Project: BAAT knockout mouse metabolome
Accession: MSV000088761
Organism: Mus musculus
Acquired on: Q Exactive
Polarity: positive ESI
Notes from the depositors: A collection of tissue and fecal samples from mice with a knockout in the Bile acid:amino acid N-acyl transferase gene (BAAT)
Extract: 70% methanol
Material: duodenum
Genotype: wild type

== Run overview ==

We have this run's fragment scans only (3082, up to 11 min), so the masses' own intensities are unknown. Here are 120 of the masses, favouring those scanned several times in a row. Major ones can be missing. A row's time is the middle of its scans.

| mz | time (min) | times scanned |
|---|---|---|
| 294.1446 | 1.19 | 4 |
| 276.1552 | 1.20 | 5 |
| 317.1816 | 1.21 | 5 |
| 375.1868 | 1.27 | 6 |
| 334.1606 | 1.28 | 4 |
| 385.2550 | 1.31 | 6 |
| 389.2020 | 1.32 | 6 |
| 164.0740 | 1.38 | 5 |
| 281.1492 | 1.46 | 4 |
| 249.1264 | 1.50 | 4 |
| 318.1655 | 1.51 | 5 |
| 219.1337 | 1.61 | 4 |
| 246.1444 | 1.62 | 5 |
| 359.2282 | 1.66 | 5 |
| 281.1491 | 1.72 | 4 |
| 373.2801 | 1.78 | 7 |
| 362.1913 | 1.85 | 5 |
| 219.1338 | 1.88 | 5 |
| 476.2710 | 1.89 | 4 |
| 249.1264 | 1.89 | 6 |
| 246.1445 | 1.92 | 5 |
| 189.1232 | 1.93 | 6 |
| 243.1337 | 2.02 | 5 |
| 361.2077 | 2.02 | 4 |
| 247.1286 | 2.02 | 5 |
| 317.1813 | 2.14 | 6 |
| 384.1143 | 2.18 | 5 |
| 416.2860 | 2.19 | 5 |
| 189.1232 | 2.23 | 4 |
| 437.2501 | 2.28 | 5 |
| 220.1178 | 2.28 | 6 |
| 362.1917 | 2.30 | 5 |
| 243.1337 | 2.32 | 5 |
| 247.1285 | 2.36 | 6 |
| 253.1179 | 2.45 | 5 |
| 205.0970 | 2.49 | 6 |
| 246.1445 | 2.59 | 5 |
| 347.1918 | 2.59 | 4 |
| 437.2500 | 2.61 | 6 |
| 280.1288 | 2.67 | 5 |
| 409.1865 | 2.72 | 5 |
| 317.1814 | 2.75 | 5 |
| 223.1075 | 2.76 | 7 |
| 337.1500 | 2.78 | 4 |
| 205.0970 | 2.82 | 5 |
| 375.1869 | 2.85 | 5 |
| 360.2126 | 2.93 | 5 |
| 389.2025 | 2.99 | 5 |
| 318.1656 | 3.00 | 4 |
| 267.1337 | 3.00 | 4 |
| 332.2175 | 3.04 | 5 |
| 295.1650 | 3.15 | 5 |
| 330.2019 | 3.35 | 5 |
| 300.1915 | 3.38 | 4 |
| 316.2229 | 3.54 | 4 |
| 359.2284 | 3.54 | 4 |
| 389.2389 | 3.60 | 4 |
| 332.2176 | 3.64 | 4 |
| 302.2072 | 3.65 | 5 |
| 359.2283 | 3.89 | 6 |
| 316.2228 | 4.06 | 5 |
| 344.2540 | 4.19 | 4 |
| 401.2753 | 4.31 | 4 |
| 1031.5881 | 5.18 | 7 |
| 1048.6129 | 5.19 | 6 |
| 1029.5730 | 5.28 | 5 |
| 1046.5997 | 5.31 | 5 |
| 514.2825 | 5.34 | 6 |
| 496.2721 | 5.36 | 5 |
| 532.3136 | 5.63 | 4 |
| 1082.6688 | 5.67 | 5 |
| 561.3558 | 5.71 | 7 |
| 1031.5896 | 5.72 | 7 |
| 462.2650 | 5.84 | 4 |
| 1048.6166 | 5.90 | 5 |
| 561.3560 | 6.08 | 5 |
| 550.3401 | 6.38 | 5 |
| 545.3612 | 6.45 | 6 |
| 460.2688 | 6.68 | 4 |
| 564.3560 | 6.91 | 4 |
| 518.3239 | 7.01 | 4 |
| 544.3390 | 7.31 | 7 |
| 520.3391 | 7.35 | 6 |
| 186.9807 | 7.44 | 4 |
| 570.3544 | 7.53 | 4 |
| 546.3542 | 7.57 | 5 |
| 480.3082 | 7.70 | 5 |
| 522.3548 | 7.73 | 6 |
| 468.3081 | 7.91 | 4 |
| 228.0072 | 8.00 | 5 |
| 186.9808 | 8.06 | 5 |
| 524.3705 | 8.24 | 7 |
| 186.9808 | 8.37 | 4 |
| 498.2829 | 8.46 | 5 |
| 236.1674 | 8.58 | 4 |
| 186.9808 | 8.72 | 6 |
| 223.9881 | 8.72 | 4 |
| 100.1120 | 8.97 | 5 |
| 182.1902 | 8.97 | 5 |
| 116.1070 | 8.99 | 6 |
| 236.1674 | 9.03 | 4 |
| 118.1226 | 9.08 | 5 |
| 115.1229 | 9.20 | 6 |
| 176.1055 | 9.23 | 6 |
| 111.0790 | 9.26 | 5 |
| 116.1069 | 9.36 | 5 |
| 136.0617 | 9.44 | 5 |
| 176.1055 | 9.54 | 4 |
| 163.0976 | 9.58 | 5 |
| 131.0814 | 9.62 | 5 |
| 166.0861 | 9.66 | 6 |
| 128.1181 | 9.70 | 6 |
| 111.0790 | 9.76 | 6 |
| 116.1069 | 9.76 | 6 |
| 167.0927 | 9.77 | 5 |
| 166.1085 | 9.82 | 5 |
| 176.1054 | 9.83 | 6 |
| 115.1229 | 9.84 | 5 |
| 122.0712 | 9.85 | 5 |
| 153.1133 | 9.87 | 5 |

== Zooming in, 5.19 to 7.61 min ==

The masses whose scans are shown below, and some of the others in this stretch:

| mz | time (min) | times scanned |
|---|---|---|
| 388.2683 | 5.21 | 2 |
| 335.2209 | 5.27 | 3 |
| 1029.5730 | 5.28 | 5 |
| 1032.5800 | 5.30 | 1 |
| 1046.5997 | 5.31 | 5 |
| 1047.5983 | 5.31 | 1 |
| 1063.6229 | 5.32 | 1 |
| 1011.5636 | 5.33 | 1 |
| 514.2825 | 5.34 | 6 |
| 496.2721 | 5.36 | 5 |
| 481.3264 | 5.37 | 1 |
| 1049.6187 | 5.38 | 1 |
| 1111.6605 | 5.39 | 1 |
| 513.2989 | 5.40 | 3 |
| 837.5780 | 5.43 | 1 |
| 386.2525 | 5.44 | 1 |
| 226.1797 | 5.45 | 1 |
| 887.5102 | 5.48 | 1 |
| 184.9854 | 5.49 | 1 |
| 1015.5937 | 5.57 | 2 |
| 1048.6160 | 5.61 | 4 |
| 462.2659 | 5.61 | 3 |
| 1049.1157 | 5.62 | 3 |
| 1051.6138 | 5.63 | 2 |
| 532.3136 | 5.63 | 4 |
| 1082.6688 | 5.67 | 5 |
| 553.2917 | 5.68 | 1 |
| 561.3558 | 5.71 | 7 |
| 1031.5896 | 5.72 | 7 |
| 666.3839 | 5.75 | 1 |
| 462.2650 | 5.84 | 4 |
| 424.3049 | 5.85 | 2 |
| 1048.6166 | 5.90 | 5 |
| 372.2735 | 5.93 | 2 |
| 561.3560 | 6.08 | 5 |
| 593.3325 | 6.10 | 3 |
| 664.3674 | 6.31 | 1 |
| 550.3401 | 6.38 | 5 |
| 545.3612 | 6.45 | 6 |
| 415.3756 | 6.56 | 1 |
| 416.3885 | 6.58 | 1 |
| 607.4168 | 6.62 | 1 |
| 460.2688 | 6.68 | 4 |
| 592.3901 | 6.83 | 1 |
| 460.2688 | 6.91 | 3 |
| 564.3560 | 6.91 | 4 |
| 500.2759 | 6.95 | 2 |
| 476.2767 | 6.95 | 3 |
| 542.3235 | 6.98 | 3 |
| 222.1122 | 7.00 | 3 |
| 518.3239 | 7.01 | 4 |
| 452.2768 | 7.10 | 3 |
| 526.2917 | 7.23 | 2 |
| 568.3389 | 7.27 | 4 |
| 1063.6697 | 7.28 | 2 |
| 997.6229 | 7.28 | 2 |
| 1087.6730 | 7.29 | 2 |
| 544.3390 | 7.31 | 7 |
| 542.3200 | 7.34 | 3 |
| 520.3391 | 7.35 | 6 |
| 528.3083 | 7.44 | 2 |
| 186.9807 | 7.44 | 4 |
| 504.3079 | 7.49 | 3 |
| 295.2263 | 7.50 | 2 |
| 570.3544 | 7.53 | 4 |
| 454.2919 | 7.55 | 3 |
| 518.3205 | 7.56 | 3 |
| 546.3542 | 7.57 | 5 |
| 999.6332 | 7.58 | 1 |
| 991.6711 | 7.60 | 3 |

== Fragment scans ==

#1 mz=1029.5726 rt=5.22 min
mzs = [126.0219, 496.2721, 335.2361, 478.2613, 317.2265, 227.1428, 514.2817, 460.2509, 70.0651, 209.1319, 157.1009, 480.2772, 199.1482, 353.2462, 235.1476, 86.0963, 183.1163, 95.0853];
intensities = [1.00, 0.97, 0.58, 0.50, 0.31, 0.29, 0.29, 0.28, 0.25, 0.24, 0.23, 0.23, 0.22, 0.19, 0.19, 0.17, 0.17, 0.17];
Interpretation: By mass alone: 157.1009 C12H13+, 95.0853 C7H11+, 86.0963 C5H12N+, 70.0651 C4H8N+. Formula: undetermined. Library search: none.

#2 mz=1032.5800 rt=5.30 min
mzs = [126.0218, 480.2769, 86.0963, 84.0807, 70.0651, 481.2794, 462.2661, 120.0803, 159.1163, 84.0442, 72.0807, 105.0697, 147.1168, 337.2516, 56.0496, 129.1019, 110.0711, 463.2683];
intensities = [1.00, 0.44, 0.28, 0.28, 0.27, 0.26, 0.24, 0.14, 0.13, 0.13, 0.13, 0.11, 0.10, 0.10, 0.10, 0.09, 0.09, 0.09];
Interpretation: By mass alone: 159.1163 C12H15+, 147.1168 C11H15+, 129.1019 C6H13N2O+, 120.0803 C8H10N+, 110.0711 C5H8N3+, 105.0697 C8H9+, 86.0963 C5H12N+, 84.0807 C5H10N+, 84.0442 C4H6NO+, 72.0807 C4H10N+, 70.0651 C4H8N+, 56.0496 C3H6N+. Formula: undetermined. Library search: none.

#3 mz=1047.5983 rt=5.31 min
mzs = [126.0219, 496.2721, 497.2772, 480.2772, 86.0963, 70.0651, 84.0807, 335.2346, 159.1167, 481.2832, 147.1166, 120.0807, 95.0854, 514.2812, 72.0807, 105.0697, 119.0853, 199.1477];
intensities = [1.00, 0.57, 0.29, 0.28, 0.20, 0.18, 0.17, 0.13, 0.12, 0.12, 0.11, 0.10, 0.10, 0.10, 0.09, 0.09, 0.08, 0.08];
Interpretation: By mass alone: 159.1167 C12H15+, 147.1166 C11H15+, 120.0807 C8H10N+, 119.0853 C9H11+, 105.0697 C8H9+, 95.0854 C7H11+, 86.0963 C5H12N+, 84.0807 C5H10N+, 72.0807 C4H10N+, 70.0651 C4H8N+. Formula: undetermined. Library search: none.

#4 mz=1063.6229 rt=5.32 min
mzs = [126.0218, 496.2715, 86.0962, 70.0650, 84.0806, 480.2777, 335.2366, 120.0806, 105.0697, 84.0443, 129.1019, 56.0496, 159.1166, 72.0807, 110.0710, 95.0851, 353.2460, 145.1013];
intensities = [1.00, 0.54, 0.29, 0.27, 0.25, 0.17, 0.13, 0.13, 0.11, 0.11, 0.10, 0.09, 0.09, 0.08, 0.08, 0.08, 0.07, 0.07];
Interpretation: By mass alone: 159.1166 C12H15+, 145.1013 C11H13+, 129.1019 C6H13N2O+, 120.0806 C8H10N+, 110.0710 C5H8N3+, 105.0697 C8H9+, 95.0851 C7H11+, 86.0962 C5H12N+, 84.0806 C5H10N+, 84.0443 C4H6NO+, 72.0807 C4H10N+, 70.0650 C4H8N+, 56.0496 C3H6N+. Formula: undetermined. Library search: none.

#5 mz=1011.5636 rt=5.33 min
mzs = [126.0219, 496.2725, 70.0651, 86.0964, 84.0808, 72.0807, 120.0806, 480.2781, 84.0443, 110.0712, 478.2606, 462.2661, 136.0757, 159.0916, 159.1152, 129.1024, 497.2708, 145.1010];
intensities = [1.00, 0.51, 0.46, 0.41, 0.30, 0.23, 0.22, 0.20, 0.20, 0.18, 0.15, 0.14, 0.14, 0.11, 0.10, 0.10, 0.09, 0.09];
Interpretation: By mass alone: 159.0916 C10H11N2+, 145.1010 C11H13+, 136.0757 C8H10NO+, 129.1024 C6H13N2O+, 120.0806 C8H10N+, 110.0712 C5H8N3+, 86.0964 C5H12N+, 84.0808 C5H10N+, 84.0443 C4H6NO+, 72.0807 C4H10N+, 70.0651 C4H8N+. Formula: undetermined. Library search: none.

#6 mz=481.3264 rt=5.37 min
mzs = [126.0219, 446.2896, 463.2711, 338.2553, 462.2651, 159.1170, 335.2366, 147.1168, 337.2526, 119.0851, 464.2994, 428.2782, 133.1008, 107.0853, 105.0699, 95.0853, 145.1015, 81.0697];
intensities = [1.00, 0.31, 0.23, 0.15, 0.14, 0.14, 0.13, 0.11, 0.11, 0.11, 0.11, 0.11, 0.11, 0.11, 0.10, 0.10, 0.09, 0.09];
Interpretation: Tentative composition C26H45N2O6+. (p = 0.69).
Peaks: m/z 81.0697 C6H9+; m/z 95.0853 C7H11+; m/z 105.0699 C8H9+; m/z 107.0853 C8H11+; m/z 119.0851 C9H11+; m/z 133.1008 C10H13+; m/z 145.1015 C11H13+; m/z 147.1168 C11H15+; m/z 159.1170 C12H15+; m/z 335.2366 C24H31O+; m/z 337.2526 C24H33O+; m/z 338.2553 C19H34N2O3+•; m/z 428.2782 C26H38NO4+; m/z 446.2896 C26H40NO5+; m/z 464.2994 C26H42NO6+

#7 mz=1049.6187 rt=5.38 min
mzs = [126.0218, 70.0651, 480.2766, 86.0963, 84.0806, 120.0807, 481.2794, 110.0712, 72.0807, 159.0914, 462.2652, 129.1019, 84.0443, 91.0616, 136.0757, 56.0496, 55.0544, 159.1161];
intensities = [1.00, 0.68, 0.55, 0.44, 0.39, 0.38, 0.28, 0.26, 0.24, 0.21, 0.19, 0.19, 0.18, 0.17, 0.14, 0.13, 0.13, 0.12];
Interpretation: By mass alone: 159.1161 C12H15+, 159.0914 C10H11N2+, 136.0757 C8H10NO+, 129.1019 C6H13N2O+, 120.0807 C8H10N+, 110.0712 C5H8N3+, 86.0963 C5H12N+, 84.0806 C5H10N+, 84.0443 C4H6NO+, 72.0807 C4H10N+, 70.0651 C4H8N+, 56.0496 C3H6N+, 55.0544 C4H7+. Formula: undetermined. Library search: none.

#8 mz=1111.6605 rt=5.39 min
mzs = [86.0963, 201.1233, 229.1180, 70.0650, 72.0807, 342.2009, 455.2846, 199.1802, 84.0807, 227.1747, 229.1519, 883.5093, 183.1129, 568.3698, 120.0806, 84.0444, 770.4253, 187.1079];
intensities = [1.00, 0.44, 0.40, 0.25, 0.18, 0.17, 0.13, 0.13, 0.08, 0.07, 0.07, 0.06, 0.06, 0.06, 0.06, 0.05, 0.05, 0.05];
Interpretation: By mass alone: 120.0806 C8H10N+, 86.0963 C5H12N+, 84.0807 C5H10N+, 84.0444 C4H6NO+, 72.0807 C4H10N+, 70.0650 C4H8N+. Formula: undetermined. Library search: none.

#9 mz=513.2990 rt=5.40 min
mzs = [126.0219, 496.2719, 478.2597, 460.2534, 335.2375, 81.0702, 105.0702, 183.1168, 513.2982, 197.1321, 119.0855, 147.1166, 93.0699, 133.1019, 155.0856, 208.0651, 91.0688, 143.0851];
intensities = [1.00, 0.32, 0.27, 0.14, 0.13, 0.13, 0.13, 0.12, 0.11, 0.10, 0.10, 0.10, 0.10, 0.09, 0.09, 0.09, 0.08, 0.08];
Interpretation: Ion C26H45N2O6S+, likely [M+NH4]+ of C26H41NO6S; structure open. (p = 0.85).
Candidates for C26H41NO6S [M+NH4]+, with the chance of each: CC(CCC(=O)NCCS(=O)(=O)O)C1CCC2C3C(=O)CC4CC(=O)CCC4(C)C3CCC12C (in silico) (0.11); CC(CCC(=O)NCCS(=O)(=O)O)C1CCC2C3CCC4CC(O)CCC4(C)C3=CC(=O)C12C (in silico) (0.03); not listed (0.86)
Peaks: m/z 81.0702 C6H9+; m/z 93.0699 C7H9+; m/z 105.0702 C8H9+; m/z 119.0855 C9H11+; m/z 126.0219 C2H8NO3S+; m/z 133.1019 C10H13+; m/z 143.0851 C11H11+; m/z 147.1166 C11H15+; m/z 155.0856 C12H11+; m/z 183.1168 C14H15+; m/z 197.1321 C15H17+; m/z 335.2375 C24H31O+; m/z 496.2719 C26H42NO6S+; m/z 513.2982 C26H45N2O6S+ (precursor)

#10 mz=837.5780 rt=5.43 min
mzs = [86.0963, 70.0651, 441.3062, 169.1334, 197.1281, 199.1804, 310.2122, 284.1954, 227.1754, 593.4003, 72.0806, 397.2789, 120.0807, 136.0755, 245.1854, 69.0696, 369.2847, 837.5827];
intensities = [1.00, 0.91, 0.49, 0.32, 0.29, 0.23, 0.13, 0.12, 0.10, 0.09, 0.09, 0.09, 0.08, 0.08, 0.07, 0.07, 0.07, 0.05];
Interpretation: By mass alone: 169.1334 C9H17N2O+, 136.0755 C8H10NO+, 120.0807 C8H10N+, 86.0963 C5H12N+, 72.0806 C4H10N+, 70.0651 C4H8N+, 69.0696 C5H9+. Formula: undetermined. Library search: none.

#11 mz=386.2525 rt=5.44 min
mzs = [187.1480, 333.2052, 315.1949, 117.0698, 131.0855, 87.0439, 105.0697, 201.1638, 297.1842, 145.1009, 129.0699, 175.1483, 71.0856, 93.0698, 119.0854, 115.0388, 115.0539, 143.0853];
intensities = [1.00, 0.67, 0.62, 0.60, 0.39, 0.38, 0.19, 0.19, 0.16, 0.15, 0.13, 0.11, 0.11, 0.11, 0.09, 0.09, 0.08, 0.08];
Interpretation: Ion C20H36NO6+, likely [M+NH4]+ of C20H32O6; structure open. (p = 0.90).
Peaks: m/z 71.0856 C5H11+; m/z 87.0439 C4H7O2+; m/z 93.0698 C7H9+; m/z 105.0697 C8H9+; m/z 115.0388 C5H7O3+; m/z 115.0539 C9H7+; m/z 117.0698 C9H9+; m/z 119.0854 C9H11+; m/z 129.0699 C10H9+; m/z 131.0855 C10H11+; m/z 143.0853 C11H11+; m/z 145.1009 C11H13+; m/z 175.1483 C13H19+; m/z 187.1480 C14H19+; m/z 201.1638 C15H21+; m/z 297.1842 C20H25O2+; m/z 315.1949 C20H27O3+; m/z 333.2052 C20H29O4+

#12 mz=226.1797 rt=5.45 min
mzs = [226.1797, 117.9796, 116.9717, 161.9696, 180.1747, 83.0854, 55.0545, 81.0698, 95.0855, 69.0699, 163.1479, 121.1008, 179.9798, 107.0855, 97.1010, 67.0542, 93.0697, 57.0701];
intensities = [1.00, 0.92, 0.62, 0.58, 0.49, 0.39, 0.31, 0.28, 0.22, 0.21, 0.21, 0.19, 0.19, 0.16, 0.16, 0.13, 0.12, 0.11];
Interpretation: Tentative composition C13H24NO2+. (p = 0.81).
Candidates for C13H25NO3 [M+H-H2O]+, with the chance of each: 13-amino-13-oxotridecanoic acid, NC(=O)CCCCCCCCCCCC(=O)O (in silico) (0.11); not listed (0.89)
Peaks: m/z 55.0545 C4H7+; m/z 57.0701 C4H9+; m/z 67.0542 C5H7+; m/z 69.0699 C5H9+; m/z 81.0698 C6H9+; m/z 83.0854 C6H11+; m/z 93.0697 C7H9+; m/z 95.0855 C7H11+; m/z 97.1010 C7H13+; m/z 107.0855 C8H11+; m/z 121.1008 C9H13+; m/z 163.1479 C12H19+; m/z 180.1747 C12H22N+; m/z 226.1797 C13H24NO2+ (precursor)

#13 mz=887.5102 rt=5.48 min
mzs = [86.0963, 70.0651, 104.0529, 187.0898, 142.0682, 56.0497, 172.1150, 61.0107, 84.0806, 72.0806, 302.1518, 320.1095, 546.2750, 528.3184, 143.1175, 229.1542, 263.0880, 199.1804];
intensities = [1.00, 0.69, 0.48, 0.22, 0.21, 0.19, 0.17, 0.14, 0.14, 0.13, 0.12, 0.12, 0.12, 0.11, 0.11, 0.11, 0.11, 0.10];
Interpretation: By mass alone: 143.1175 C7H15N2O+, 86.0963 C5H12N+, 84.0806 C5H10N+, 72.0806 C4H10N+, 70.0651 C4H8N+, 56.0497 C3H6N+. Formula: undetermined. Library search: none.

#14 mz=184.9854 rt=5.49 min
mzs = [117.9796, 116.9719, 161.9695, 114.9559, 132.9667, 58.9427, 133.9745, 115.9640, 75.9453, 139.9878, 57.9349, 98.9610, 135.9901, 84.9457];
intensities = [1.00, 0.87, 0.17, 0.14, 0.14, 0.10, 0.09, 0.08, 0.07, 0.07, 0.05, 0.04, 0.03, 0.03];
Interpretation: Reads as inorganic or metal-containing ion. (p = 0.80)

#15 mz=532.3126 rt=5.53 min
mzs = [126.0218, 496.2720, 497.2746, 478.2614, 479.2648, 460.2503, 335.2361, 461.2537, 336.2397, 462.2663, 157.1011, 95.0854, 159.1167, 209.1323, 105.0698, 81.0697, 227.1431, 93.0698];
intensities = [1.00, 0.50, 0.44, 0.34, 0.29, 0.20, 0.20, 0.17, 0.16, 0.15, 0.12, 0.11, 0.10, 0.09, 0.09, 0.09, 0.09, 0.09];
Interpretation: Ion C26H47N2O7S+, likely [M+NH4]+ of C26H43NO7S; structure open. What was isolated is the M+1 isotope of that ion. (p = 0.91)

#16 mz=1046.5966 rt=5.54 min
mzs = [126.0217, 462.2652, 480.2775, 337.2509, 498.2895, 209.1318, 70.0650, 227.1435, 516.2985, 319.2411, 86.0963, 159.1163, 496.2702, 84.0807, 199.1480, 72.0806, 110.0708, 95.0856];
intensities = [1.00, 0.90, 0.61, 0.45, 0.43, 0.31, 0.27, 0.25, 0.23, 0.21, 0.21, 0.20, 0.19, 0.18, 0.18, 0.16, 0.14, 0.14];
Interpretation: By mass alone: 159.1163 C12H15+, 110.0708 C5H8N3+, 95.0856 C7H11+, 86.0963 C5H12N+, 84.0807 C5H10N+, 72.0806 C4H10N+, 70.0650 C4H8N+. Formula: undetermined. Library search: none.

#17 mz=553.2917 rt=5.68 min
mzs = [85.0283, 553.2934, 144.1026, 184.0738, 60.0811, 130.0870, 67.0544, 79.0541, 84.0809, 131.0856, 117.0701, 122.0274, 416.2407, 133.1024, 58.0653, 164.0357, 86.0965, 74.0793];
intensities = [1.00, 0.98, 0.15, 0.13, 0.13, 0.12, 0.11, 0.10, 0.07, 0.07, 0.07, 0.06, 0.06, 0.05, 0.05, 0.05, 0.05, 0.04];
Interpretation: The ion is C26H46N2NaO7S+. This ion alone may not settle the call. (p = 0.97).
Peaks: m/z 58.0653 C3H8N+; m/z 60.0811 C3H10N+; m/z 67.0544 C5H7+; m/z 79.0541 C6H7+; m/z 84.0809 C5H10N+; m/z 85.0283 C4H5O2+; m/z 86.0965 C5H12N+; m/z 117.0701 C9H9+; m/z 122.0274 C3H8NO2S+; m/z 130.0870 C6H12NO2+; m/z 131.0856 C10H11+; m/z 144.1026 C7H14NO2+; m/z 416.2407 C22H35NNaO5+; m/z 553.2934 C26H46N2NaO7S+ (precursor)

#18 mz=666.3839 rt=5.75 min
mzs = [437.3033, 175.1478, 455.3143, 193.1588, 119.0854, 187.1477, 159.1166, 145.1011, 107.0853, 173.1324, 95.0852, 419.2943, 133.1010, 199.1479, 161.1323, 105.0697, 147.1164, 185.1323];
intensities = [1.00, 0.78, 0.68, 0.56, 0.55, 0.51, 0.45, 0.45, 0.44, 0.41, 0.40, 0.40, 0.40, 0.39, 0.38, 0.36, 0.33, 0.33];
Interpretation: Ion C35H56NO11+, likely [M+NH4]+ of C35H52O11; structure open. (p = 0.95).
Peaks: m/z 95.0852 C7H11+; m/z 105.0697 C8H9+; m/z 107.0853 C8H11+; m/z 119.0854 C9H11+; m/z 133.1010 C10H13+; m/z 145.1011 C11H13+; m/z 147.1164 C11H15+; m/z 159.1166 C12H15+; m/z 161.1323 C12H17+; m/z 173.1324 C13H17+; m/z 175.1478 C13H19+; m/z 185.1323 C14H17+; m/z 187.1477 C14H19+; m/z 193.1588 C13H21O+; m/z 199.1479 C15H19+; m/z 437.3033 C29H41O3+; m/z 455.3143 C29H43O4+

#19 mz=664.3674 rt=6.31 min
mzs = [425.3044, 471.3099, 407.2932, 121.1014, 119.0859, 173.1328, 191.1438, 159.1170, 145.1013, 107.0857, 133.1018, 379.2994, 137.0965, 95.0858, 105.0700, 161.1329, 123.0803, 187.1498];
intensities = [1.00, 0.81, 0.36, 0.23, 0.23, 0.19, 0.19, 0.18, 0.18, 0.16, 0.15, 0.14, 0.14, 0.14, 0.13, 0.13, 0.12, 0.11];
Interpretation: Ion C35H54NO11+, likely [M+NH4]+ of C35H50O11; structure open. (p = 0.98).
Peaks: m/z 95.0858 C7H11+; m/z 105.0700 C8H9+; m/z 107.0857 C8H11+; m/z 119.0859 C9H11+; m/z 121.1014 C9H13+; m/z 123.0803 C8H11O+; m/z 133.1018 C10H13+; m/z 137.0965 C9H13O+; m/z 145.1013 C11H13+; m/z 159.1170 C12H15+; m/z 161.1329 C12H17+; m/z 173.1328 C13H17+; m/z 191.1438 C13H19O+; m/z 379.2994 C27H39O+; m/z 407.2932 C28H39O2+; m/z 425.3044 C28H41O3+; m/z 471.3099 C29H43O5+

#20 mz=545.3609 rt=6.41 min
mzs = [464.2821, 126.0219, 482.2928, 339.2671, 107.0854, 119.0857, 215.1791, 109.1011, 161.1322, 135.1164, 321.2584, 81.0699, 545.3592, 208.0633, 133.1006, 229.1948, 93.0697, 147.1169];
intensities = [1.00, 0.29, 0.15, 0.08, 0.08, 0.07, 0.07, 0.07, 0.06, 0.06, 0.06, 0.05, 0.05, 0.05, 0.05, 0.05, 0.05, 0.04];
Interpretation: The ion is C28H53N2O6S+. (p = 0.93). Class: Steroids and steroid derivatives.
Peaks: m/z 81.0699 C6H9+; m/z 93.0697 C7H9+; m/z 107.0854 C8H11+; m/z 109.1011 C8H13+; m/z 119.0857 C9H11+; m/z 126.0219 C2H8NO3S+; m/z 133.1006 C10H13+; m/z 135.1164 C10H15+; m/z 147.1169 C11H15+; m/z 161.1322 C12H17+; m/z 208.0633 C7H14NO4S+; m/z 215.1791 C16H23+; m/z 229.1948 C17H25+; m/z 464.2821 C26H42NO4S+; m/z 482.2928 C26H44NO5S+; m/z 545.3592 C28H53N2O6S+ (precursor)

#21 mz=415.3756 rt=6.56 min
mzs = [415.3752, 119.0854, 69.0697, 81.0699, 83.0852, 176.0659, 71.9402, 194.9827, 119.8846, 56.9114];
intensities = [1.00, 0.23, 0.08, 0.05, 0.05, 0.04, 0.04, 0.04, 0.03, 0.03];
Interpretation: Tentative composition C28H48NO+. What was isolated is the M+1 isotope of that ion. (p = 0.75)

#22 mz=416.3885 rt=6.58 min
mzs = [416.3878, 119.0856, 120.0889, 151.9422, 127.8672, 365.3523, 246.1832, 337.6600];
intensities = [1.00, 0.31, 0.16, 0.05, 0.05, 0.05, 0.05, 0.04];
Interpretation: Tentative composition C28H50NO+.

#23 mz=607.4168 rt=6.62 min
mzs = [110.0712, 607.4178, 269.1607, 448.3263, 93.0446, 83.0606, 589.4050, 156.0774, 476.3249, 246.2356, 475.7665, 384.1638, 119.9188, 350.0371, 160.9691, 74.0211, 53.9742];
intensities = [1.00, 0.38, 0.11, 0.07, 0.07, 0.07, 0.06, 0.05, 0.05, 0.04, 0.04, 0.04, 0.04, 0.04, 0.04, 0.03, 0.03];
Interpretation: Tentative composition C31H55N6O6+. (p = 0.57).
Peaks: m/z 83.0606 C4H7N2+; m/z 93.0446 C5H5N2+; m/z 110.0712 C5H8N3+; m/z 156.0774 C6H10N3O2+; m/z 269.1607 C12H21N4O3+; m/z 448.3263 C24H42N5O3+; m/z 589.4050 C31H53N6O5+; m/z 607.4178 C31H55N6O6+ (precursor)

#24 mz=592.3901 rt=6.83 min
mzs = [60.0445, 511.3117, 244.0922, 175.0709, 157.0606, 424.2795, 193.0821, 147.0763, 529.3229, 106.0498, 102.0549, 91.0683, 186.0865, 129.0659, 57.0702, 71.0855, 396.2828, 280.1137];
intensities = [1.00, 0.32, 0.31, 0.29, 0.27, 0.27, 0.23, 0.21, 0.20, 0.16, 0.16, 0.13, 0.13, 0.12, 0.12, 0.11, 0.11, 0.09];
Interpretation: By mass alone: 157.0606 C6H9N2O3+, 147.0763 C5H11N2O3+, 129.0659 C5H9N2O2+, 106.0498 C3H8NO3+, 102.0549 C4H8NO2+, 71.0855 C5H11+, 60.0445 C2H6NO+, 57.0702 C4H9+. Formula: undetermined. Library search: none.

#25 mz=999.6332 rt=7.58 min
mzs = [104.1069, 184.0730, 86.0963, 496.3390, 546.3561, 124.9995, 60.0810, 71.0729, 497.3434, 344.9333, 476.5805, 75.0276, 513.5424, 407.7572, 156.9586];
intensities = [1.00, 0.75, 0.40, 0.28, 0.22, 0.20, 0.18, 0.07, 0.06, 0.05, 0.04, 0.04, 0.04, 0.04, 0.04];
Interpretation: By mass alone: 104.1069 C5H14NO+, 86.0963 C5H12N+, 60.0810 C3H10N+. Formula: undetermined. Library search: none.

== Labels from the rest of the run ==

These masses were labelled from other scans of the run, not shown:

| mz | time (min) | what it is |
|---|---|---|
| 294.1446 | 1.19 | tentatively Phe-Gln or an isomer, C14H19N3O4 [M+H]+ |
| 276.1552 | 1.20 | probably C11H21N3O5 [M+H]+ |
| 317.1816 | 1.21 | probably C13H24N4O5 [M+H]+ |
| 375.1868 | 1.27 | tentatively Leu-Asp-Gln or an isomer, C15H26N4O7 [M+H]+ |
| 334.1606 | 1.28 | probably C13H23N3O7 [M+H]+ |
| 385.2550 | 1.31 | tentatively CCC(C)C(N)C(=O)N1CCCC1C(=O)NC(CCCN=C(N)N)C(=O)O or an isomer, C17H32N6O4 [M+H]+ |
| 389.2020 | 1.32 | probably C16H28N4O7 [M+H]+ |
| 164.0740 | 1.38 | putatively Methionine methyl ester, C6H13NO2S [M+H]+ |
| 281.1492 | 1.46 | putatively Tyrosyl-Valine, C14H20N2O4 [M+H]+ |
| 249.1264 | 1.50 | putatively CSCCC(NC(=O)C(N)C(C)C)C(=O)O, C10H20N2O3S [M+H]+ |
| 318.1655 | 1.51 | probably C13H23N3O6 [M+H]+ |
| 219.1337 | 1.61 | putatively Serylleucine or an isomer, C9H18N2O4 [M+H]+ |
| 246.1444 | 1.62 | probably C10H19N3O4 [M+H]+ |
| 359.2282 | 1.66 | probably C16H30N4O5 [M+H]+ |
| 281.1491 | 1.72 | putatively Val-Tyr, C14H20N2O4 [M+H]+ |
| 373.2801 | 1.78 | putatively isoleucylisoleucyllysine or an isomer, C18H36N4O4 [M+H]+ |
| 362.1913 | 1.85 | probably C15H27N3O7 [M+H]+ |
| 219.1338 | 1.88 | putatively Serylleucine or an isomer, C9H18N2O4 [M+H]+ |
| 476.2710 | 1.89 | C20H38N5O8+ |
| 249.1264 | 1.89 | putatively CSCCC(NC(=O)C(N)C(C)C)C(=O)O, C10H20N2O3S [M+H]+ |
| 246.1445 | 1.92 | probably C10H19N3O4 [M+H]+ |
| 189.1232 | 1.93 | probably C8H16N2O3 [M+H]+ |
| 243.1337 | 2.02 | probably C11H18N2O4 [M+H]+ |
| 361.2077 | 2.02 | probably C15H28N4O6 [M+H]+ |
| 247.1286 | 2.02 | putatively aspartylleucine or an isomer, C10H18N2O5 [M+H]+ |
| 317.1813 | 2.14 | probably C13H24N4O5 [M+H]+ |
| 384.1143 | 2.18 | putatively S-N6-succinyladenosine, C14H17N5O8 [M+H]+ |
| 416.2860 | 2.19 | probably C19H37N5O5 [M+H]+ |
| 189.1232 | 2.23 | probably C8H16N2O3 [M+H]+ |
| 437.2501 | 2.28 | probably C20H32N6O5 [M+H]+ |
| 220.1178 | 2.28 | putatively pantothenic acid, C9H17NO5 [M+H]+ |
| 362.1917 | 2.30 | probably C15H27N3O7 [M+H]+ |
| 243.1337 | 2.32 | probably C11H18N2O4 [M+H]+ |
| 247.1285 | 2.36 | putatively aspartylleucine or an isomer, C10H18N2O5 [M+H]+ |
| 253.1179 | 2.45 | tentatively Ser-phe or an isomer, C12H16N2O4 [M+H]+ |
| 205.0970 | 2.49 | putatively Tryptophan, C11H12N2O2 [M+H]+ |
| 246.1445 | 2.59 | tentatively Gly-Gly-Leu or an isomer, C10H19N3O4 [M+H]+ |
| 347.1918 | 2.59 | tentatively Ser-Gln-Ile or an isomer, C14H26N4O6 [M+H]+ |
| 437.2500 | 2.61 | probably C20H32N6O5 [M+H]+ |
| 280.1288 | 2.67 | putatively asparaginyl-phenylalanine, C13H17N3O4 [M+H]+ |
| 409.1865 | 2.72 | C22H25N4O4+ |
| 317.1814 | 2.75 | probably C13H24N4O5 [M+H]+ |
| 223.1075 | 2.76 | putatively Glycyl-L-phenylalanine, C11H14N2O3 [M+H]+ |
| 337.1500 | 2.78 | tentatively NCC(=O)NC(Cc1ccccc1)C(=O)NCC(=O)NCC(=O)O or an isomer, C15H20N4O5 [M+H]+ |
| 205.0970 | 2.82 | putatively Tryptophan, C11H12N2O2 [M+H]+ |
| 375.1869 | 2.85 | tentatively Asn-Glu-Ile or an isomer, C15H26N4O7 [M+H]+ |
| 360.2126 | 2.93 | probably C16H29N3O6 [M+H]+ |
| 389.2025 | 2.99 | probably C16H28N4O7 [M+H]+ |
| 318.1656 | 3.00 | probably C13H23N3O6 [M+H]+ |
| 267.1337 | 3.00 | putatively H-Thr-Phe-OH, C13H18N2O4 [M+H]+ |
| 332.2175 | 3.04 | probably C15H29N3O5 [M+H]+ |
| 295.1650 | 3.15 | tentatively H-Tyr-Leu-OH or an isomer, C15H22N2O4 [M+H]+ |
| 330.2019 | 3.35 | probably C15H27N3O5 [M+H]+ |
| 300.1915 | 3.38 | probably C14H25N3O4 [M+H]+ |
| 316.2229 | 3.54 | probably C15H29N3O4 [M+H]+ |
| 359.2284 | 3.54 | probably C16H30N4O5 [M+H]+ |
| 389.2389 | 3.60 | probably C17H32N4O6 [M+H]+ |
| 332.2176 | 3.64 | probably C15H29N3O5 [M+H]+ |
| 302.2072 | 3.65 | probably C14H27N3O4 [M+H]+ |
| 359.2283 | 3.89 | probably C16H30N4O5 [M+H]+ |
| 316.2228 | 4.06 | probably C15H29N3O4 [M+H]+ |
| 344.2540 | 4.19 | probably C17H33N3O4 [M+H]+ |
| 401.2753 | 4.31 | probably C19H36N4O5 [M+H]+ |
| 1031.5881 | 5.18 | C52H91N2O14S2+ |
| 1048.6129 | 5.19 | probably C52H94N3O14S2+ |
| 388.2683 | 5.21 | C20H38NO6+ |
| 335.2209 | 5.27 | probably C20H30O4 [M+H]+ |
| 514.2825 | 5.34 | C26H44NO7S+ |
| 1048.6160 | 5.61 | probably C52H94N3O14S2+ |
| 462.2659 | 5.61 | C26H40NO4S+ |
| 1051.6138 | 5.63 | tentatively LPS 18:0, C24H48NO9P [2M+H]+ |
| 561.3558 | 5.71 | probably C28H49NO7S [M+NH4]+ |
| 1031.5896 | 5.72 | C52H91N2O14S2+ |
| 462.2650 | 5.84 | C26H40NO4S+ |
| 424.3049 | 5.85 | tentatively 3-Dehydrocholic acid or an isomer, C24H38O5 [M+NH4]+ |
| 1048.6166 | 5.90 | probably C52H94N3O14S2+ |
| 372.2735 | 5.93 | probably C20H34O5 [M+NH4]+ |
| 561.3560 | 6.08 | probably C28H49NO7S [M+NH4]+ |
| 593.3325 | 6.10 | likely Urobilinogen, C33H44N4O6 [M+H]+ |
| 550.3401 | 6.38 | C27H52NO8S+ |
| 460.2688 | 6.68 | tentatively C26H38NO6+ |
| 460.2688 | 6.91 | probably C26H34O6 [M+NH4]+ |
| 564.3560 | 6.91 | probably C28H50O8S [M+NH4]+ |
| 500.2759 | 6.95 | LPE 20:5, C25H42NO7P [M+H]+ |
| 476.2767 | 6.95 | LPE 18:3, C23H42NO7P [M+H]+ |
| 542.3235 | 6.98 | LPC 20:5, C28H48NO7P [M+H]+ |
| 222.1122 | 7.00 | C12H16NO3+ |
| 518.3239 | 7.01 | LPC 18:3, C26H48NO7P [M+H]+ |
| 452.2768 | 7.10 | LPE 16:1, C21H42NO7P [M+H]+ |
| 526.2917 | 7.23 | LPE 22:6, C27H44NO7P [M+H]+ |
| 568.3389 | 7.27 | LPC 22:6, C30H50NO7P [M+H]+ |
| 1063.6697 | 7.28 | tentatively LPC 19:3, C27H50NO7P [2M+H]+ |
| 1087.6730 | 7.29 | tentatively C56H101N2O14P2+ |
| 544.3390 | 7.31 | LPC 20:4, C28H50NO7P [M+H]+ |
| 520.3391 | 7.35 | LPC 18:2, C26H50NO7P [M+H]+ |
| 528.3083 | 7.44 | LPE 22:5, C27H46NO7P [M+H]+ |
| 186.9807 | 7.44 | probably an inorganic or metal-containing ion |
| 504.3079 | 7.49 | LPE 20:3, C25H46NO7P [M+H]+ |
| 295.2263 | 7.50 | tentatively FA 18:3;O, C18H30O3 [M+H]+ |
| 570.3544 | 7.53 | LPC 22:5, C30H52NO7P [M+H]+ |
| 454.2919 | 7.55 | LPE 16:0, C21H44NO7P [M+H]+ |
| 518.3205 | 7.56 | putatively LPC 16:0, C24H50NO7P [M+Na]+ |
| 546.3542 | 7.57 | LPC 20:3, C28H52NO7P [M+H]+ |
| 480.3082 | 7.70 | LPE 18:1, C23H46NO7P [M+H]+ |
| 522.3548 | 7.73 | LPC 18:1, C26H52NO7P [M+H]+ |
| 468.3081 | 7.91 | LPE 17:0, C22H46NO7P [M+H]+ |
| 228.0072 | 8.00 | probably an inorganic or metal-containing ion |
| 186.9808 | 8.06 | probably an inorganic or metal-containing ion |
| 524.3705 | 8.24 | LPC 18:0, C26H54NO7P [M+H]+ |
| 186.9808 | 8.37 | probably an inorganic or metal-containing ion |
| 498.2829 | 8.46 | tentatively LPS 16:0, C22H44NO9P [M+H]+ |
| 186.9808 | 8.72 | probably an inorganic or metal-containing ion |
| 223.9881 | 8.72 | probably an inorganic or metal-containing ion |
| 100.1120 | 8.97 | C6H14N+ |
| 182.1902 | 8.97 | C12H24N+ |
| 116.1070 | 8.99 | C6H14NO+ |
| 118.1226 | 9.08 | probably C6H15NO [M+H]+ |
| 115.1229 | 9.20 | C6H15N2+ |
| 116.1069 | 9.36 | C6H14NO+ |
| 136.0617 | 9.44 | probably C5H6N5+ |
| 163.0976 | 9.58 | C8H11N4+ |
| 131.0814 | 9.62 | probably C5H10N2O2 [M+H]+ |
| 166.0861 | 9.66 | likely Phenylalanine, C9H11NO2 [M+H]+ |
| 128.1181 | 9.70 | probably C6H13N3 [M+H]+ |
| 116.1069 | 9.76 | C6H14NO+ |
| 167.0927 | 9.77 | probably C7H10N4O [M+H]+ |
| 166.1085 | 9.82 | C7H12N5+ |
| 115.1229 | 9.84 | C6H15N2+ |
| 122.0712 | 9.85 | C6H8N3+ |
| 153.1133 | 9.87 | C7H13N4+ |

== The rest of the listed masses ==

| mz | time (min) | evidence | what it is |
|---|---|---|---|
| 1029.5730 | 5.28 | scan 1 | unassigned |
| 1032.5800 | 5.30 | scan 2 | unassigned |
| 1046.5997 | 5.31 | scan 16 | unassigned |
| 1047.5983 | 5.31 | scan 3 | unassigned |
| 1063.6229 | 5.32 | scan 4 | unassigned |
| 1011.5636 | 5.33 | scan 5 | unassigned |
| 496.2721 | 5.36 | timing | probably [M+H]+ of the molecule that gives 513.2989 (C26H41NO6S) |
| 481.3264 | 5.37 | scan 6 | tentatively C26H45N2O6+ |
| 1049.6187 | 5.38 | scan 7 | unassigned |
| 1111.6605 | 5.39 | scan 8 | unassigned |
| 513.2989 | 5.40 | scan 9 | probably C26H41NO6S [M+NH4]+ |
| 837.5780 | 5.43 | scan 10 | unassigned |
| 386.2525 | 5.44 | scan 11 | probably C20H32O6 [M+NH4]+ |
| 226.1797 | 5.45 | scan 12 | tentatively C13H24NO2+ |
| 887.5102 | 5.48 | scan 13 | unassigned |
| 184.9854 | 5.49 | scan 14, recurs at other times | probably an inorganic or metal-containing ion (perhaps background, or a peak's tail) |
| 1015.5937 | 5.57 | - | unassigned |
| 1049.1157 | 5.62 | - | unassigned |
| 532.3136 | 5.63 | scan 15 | perhaps an isotope peak of C26H47N2O7S+ |
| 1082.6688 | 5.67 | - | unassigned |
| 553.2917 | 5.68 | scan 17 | probably C26H46N2NaO7S+ |
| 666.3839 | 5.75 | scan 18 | probably C35H52O11 [M+NH4]+ |
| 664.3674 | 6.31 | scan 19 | probably C35H50O11 [M+NH4]+ |
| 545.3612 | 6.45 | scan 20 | C28H53N2O6S+ |
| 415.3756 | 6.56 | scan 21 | perhaps an isotope peak of C28H48NO+ |
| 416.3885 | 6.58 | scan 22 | tentatively C28H50NO+ |
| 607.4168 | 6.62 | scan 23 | tentatively C31H55N6O6+ |
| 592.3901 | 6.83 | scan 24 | unassigned |
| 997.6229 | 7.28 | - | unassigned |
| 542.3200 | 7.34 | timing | probably [M+Na]+ of the molecule that gives 520.3391 (LPC 18:2) |
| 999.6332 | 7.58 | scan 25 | unassigned |
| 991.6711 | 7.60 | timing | probably [2M+H]+ of the molecule that gives 518.3205 (putatively LPC 16:0) |
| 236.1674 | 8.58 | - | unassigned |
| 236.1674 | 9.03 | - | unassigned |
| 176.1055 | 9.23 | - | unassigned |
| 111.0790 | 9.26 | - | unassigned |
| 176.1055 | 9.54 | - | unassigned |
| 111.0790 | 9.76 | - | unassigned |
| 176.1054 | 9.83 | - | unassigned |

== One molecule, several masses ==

- At 5.40 min, 2 masses probably come from one molecule, C26H41NO6S: 513.2989 [M+NH4]+ and 496.2721 [M+H]+.
- At 7.35 min, 2 masses probably come from one molecule, LPC 18:2 (C26H50NO7P): 520.3391 [M+H]+ and 542.3200 [M+Na]+.
- At 7.56 min, 2 masses probably come from one molecule, putatively LPC 16:0 (C24H50NO7P): 518.3205 [M+Na]+ and 991.6711 [2M+H]+.